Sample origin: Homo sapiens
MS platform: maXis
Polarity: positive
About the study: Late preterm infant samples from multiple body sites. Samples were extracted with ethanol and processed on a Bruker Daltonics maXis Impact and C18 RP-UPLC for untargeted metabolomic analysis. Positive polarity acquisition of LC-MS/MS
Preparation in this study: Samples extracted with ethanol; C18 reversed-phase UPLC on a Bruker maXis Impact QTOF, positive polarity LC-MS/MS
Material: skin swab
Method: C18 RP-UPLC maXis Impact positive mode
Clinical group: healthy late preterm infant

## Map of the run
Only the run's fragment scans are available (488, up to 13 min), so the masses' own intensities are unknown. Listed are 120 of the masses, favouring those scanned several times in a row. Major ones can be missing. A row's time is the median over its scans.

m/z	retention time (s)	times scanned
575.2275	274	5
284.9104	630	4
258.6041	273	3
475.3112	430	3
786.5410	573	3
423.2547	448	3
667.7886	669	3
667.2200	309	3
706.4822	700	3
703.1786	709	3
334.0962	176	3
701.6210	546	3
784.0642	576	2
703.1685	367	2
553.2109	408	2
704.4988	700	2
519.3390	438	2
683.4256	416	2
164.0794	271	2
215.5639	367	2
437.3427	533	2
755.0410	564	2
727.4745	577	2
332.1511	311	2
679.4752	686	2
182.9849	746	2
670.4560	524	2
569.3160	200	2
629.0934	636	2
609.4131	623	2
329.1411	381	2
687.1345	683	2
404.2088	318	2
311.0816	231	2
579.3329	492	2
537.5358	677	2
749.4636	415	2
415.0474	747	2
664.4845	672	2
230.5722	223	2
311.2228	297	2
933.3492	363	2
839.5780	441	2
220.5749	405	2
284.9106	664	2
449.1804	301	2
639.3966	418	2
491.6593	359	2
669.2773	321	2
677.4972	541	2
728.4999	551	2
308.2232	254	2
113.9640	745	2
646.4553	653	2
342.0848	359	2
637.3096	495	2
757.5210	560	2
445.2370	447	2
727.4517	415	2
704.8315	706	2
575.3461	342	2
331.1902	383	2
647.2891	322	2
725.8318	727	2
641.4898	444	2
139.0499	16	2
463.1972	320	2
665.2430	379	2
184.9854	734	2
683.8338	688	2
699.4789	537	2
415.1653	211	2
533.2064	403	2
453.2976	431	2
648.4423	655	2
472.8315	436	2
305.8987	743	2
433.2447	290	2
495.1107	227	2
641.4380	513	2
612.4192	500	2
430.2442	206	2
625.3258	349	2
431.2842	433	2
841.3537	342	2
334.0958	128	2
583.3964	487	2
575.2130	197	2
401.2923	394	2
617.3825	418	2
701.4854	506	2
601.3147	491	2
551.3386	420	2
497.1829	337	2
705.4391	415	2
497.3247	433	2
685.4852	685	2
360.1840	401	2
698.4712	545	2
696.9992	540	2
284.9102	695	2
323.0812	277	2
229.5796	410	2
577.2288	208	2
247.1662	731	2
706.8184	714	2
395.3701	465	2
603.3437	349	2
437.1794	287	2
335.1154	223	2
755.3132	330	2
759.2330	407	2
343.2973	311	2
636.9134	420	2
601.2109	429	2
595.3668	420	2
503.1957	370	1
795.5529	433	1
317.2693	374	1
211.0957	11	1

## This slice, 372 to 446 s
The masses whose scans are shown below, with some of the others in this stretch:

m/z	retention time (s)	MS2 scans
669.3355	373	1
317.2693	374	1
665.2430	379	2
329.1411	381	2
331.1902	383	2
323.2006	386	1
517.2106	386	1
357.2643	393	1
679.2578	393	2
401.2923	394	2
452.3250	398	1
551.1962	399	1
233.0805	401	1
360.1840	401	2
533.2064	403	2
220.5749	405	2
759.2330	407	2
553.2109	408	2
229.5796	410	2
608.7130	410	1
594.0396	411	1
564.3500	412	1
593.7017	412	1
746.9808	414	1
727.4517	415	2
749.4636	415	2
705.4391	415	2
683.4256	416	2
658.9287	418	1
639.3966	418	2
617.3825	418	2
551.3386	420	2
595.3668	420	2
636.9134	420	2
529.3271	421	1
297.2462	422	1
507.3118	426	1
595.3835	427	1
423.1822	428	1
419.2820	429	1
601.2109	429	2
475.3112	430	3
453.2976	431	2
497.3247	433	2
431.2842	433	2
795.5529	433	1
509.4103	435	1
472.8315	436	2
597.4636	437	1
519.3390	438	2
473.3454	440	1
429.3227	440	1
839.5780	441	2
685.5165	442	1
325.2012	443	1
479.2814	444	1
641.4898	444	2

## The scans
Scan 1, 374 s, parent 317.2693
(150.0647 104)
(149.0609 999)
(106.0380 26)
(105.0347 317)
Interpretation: Likely formula C18H36O4 ([M+H]+, ion C18H37O4+).

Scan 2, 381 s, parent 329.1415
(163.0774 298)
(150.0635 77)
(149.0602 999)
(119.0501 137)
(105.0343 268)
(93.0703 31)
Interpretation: [M+H]+ of C19H20O5; best candidate, uncertain: 2-(2-benzoyloxyethoxy)ethyl 4-methylbenzoate, Cc1ccc(C(=O)OCCOCCOC(=O)c2ccccc2)cc1. Class: Benzene and substituted derivatives.
Peak formulas, by exact mass: 105.0343: C7H5O+; 119.0501: C8H7O+; 149.0602: C9H9O2+; 163.0774: C10H11O2+
Ranked candidates for C19H20O5 [M+H]+: 2-(2-benzoyloxyethoxy)ethyl 4-methylbenzoate, Cc1ccc(C(=O)OCCOCCOC(=O)c2ccccc2)cc1: 0.60; none of these: 0.40

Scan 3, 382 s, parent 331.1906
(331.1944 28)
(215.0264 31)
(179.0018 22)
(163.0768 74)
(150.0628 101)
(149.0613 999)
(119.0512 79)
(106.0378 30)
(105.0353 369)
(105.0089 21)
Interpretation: [M+Na]+ of C18H28O4; best candidate, uncertain: 2-(2-heptoxyethoxy)ethyl benzoate, CCCCCCCOCCOCCOC(=O)c1ccccc1.
Peak formulas, by exact mass: 105.0353: C7H5O+; 119.0512: C8H7O+; 149.0613: C9H9O2+; 163.0768: C10H11O2+
Ranked candidates for C18H28O4 [M+Na]+: 2-(2-heptoxyethoxy)ethyl benzoate, CCCCCCCOCCOCCOC(=O)c1ccccc1: 0.58; none of these: 0.42

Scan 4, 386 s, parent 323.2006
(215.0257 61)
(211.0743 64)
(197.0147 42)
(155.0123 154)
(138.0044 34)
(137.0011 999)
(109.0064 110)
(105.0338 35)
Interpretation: [M+H]+ of C15H31O5P, probably butyl 3-dibutoxyphosphorylpropanoate, CCCCOC(=O)CCP(=O)(OCCCC)OCCCC. Class: Organic phosphonic acids and derivatives.
Peak formulas, by exact mass: 109.0064: C2H6O3P+; 137.0011: C3H6O4P+; 211.0743: C7H16O5P+
Ranked candidates for C15H31O5P [M+H]+: butyl 3-dibutoxyphosphorylpropanoate, CCCCOC(=O)CCP(=O)(OCCCC)OCCCC: 0.72; none of these: 0.28

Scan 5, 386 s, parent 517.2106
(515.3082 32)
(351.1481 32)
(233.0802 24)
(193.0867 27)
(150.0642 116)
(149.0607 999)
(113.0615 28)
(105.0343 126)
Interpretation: Likely formula C27H32O10 ([M+H]+, ion C27H33O10+). Class: Benzene and substituted derivatives.
Peak formulas, by exact mass: 105.0343: C7H5O+; 149.0607: C9H9O2+
Ranked candidates for C27H32O10 [M+H]+: O=C(CCCC(=O)OCCOCCOC(=O)c1ccccc1)OCCOCCOC(=O)c1ccccc1 (in silico): 0.15; CC(C)(C(=O)OCCOCCOC(=O)c1ccccc1)C(=O)OCCOCCOC(=O)c1ccccc1 (in silico): 0.03; none of these: 0.82

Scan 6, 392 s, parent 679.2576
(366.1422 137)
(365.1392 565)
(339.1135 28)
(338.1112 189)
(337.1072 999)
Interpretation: Tentative composition C38H40NaO10+. This ion alone may not settle the call.

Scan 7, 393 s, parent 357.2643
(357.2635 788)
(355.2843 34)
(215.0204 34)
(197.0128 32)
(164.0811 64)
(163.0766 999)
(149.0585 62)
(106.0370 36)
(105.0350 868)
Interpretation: Ranked ion formulas (unconfirmed): C20H37O5+, score 0.61. Top candidate: [M+H]+ of C20H36O5. Under C20H37O5+: fragments: 163.0766 C10H11O2+, 149.0585 C9H9O2+, 105.0350 C7H5O+.

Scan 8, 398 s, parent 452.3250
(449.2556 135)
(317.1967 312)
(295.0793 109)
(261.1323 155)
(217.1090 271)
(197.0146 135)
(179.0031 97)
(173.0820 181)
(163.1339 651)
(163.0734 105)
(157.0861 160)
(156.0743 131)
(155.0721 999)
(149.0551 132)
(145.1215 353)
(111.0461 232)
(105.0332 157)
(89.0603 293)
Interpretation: [M+NH4]+ of C22H42O8; best candidate, uncertain: Bis[2-(2-butoxyethoxy)ethyl] hexandioate, CCCCOCCOCCOC(=O)CCCCC(=O)OCCOCCOCCCC.
Peak formulas, by exact mass: 89.0603: C4H9O2+; 105.0332: C7H5O+; 111.0461: C6H7O2+; 145.1215: C8H17O2+; 155.0721: C8H11O3+; 157.0861: C8H13O3+; 163.1339: C8H19O3+; 173.0820: C8H13O4+; 217.1090: C10H17O5+
Ranked candidates for C22H42O8 [M+NH4]+: Bis[2-(2-butoxyethoxy)ethyl] hexandioate, CCCCOCCOCCOC(=O)CCCCC(=O)OCCOCCOCCCC: 0.66; bis[2-[2-(2-methylpropoxy)ethoxy]ethyl] hexanedioate, CC(C)COCCOCCOC(=O)CCCCC(=O)OCCOCCOCC(C)C: 0.05; none of these: 0.29

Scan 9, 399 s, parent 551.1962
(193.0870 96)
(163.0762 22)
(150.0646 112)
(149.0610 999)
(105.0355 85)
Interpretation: The ion is C30H31O10+. Class: Benzene and substituted derivatives. A better scan would help confirm this.
Peak formulas, by exact mass: 105.0355: C7H5O+; 149.0610: C9H9O2+; 193.0870: C11H13O3+

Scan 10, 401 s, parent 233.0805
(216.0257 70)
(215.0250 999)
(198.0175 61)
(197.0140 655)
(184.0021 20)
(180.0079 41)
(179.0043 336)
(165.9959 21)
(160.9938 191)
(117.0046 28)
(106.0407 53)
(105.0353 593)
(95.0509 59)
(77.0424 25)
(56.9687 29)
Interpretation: The ion is C11H14NaO4+. This ion alone may not settle the call. Some main peaks are unassigned, so the spectrum may be mixed.

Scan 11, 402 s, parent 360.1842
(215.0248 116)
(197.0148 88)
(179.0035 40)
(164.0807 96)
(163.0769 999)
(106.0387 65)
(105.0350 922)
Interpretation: Tentative composition C20H26NO5+. This ion alone may not settle the call.
Peak formulas, by exact mass: 105.0350: C7H5O+; 163.0769: C10H11O2+

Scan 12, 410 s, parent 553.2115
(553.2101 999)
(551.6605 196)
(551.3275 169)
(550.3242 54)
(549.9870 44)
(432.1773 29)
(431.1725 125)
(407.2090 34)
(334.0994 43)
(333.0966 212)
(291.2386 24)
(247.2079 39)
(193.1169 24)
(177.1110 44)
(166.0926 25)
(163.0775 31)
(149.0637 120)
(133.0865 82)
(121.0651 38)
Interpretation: Tentative composition C28H34NaO10+. A better scan would help confirm this.

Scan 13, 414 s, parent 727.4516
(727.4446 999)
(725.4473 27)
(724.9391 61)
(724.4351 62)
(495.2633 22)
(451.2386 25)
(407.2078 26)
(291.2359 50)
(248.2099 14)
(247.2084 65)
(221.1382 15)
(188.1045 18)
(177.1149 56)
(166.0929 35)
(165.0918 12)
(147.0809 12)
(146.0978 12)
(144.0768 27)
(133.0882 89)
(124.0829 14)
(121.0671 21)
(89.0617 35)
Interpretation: Small ions: 89.0617 C4H9O2+.

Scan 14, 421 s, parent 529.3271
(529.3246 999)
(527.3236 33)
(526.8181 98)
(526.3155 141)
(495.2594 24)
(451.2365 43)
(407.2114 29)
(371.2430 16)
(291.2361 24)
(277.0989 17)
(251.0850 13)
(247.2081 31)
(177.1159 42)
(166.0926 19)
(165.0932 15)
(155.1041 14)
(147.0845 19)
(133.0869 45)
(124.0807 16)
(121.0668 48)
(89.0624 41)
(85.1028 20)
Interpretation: The ion is C26H51NaO7P+. This ion alone may not settle the call.

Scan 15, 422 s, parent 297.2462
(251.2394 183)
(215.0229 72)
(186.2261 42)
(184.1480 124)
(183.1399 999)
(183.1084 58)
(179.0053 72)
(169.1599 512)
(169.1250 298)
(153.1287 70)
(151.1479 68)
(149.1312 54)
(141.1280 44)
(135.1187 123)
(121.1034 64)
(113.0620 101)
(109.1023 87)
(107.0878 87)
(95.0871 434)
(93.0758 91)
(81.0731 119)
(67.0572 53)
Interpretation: Tentative composition C18H33O3+. A better scan would help confirm this.
Peak formulas, by exact mass: 95.0871: C7H11+; 109.1023: C8H13+; 135.1187: C10H15+; 141.1280: C9H17O+; 149.1312: C11H17+; 151.1479: C11H19+; 153.1287: C10H17O+; 169.1599: C11H21O+; 183.1399: C11H19O2+; 251.2394: C17H31O+ loss of CH2O2

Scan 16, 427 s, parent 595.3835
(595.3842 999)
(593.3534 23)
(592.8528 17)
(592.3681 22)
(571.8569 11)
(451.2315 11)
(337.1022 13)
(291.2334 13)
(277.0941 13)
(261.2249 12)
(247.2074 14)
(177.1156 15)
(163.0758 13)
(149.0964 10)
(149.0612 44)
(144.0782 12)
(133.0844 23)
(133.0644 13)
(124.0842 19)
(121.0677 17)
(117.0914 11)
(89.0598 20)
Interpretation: [M+Na]+ of C31H56O9; best candidate, uncertain: CCCCCCCCCc1ccc(OCCOCCOCCOCCOCCOCCOCCOCCO)cc1. A better scan would help confirm this.
Peak formulas, by exact mass: 117.0914: C6H13O2+; 149.0612: C9H9O2+; 149.0964: C10H13O+; 163.0758: C10H11O2+; 247.2074: C17H27O+; 261.2249: C18H29O+; 277.0941: C11H17O8+; 451.2315: C22H36NaO8+; 595.3842: precursor
Ranked candidates for C31H56O9 [M+Na]+: CCCCCCCCCc1ccc(OCCOCCOCCOCCOCCOCCOCCOCCO)cc1: 0.57; none of these: 0.43

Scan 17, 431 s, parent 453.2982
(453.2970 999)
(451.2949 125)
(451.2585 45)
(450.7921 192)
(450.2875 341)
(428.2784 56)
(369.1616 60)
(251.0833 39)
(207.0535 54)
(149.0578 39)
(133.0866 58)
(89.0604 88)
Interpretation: Tentative composition C27H42NaO4+. This ion alone may not settle the call.

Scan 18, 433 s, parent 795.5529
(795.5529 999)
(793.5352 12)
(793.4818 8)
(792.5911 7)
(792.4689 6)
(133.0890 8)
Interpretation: Tentative composition C39H80NaO14+. This ion alone may not settle the call.

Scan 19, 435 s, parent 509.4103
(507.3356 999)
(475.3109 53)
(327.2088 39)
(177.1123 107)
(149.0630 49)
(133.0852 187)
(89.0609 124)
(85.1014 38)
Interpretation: Tentative composition C27H57O8+. A better scan would help confirm this. Some main peaks are unassigned, so the spectrum may be mixed.

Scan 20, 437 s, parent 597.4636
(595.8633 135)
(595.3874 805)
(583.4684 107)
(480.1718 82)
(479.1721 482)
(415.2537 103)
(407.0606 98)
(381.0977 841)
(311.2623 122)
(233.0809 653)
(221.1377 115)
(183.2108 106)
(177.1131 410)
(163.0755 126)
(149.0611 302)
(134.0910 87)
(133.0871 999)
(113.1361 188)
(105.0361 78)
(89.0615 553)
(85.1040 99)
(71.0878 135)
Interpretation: Tentative composition C31H65O10+. A better scan would help confirm this.

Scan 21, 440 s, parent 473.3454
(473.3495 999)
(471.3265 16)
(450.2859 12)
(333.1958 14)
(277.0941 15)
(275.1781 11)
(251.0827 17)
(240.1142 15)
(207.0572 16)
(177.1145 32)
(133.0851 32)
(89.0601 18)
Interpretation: Tentative composition C24H50NaO7+. A better scan would help confirm this.

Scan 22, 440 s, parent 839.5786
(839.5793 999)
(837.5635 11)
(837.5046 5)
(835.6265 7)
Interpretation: Tentative composition C41H84NaO15+. A better scan would help confirm this.

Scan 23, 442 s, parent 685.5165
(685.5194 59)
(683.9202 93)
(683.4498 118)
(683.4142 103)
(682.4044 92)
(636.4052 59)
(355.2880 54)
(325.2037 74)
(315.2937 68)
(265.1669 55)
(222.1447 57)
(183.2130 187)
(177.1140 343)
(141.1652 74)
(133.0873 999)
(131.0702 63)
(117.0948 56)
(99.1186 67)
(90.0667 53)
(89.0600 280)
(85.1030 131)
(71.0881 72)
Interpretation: Likely formula C35H72O12 ([M+H]+, ion C35H73O12+). Class: Organooxygen compounds.
Peak formulas, by exact mass: 85.1030: C6H13+; 89.0600: C4H9O2+; 99.1186: C7H15+; 131.0702: C6H11O3+; 133.0873: C6H13O3+; 141.1652: C10H21+; 177.1140: C8H17O4+; 183.2130: C13H27+; 265.1669: C12H25O6+; 315.2937: C19H39O3+; 325.2037: C18H29O5+; 355.2880: C21H39O4+
Ranked candidates for C35H72O12 [M+H]+: CCCCCCCCCCCCCOCCOCCOCCOCCOCCOCCOCCOCCOCCOCCOCCO: 0.42; CC(C)CCCCCCCCCCOCCOCCOCCOCCOCCOCCOCCOCCOCCOCCOCCO: 0.05; none of these: 0.53

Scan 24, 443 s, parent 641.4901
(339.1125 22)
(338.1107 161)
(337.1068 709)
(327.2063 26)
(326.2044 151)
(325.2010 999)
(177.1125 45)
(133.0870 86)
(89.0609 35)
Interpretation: Tentative composition C33H69O11+. A better scan would help confirm this.

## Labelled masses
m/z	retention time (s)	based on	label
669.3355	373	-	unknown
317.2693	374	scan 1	probably C18H36O4 [M+H]+
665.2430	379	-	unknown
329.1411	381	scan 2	tentatively 2-(2-benzoyloxyethoxy)ethyl 4-methylbenzoate, C19H20O5 [M+H]+, usually a lab contaminant
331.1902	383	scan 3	tentatively 2-(2-heptoxyethoxy)ethyl benzoate, C18H28O4 [M+Na]+, usually a lab contaminant
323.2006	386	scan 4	likely butyl 3-dibutoxyphosphorylpropanoate, C15H31O5P [M+H]+, usually a lab contaminant
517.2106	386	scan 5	probably C27H32O10 [M+H]+
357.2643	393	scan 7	unknown
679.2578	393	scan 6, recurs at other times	tentatively C38H40NaO10+ (perhaps background, or a peak's tail)
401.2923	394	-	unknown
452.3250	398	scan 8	tentatively Bis[2-(2-butoxyethoxy)ethyl] hexandioate, C22H42O8 [M+NH4]+, usually a lab contaminant
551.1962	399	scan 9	probably C30H31O10+
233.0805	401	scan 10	probably C11H14NaO4+ (the spectrum may be mixed)
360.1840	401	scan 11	tentatively C20H26NO5+
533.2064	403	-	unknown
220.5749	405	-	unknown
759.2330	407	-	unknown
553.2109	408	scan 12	tentatively C28H34NaO10+
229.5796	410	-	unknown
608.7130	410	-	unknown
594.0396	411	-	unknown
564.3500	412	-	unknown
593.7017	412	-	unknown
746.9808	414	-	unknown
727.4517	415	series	probably an ethoxylated polymer, in a series with steps of C2H4O
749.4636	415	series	probably an ethoxylated polymer, in a series with steps of C2H4O
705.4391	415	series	probably an ethoxylated polymer, in a series with steps of C2H4O
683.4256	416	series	probably an ethoxylated polymer, in a series with steps of C2H4O
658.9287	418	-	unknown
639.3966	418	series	probably an ethoxylated polymer, in a series with steps of C2H4O
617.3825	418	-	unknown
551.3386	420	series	probably an ethoxylated polymer, in a series with steps of C2H4O
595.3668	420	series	probably an ethoxylated polymer, in a series with steps of C2H4O
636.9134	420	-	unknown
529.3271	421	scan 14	probably C26H51NaO7P+
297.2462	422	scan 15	tentatively C18H33O3+
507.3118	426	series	probably an ethoxylated polymer, in a series with steps of C2H4O
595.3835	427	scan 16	tentatively CCCCCCCCCc1ccc(OCCOCCOCCOCCOCCOCCOCCOCCO)cc1, C31H56O9 [M+Na]+, usually a lab contaminant
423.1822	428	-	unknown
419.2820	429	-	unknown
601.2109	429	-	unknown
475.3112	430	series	probably an ethoxylated polymer, in a series with steps of C2H4O
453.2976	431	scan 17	tentatively C27H42NaO4+, in a PEG-type series, so probably a contaminant
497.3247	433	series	probably an ethoxylated polymer, in a series with steps of C2H4O
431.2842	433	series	probably an ethoxylated polymer, in a series with steps of C2H4O
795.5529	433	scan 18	tentatively C39H80NaO14+
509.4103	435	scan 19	tentatively C27H57O8+ (the spectrum may be mixed), in a PEG-type series, so probably a contaminant
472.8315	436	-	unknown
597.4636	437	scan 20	tentatively C31H65O10+, in a PEG-type series, so probably a contaminant
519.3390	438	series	probably an ethoxylated polymer, in a series with steps of C2H4O
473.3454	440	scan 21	tentatively C24H50NaO7+
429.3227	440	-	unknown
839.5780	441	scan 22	tentatively C41H84NaO15+
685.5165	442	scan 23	probably C35H72O12 [M+H]+, in a PEG-type series, so probably a contaminant
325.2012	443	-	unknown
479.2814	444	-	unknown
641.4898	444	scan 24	tentatively C33H69O11+, in a PEG-type series, so probably a contaminant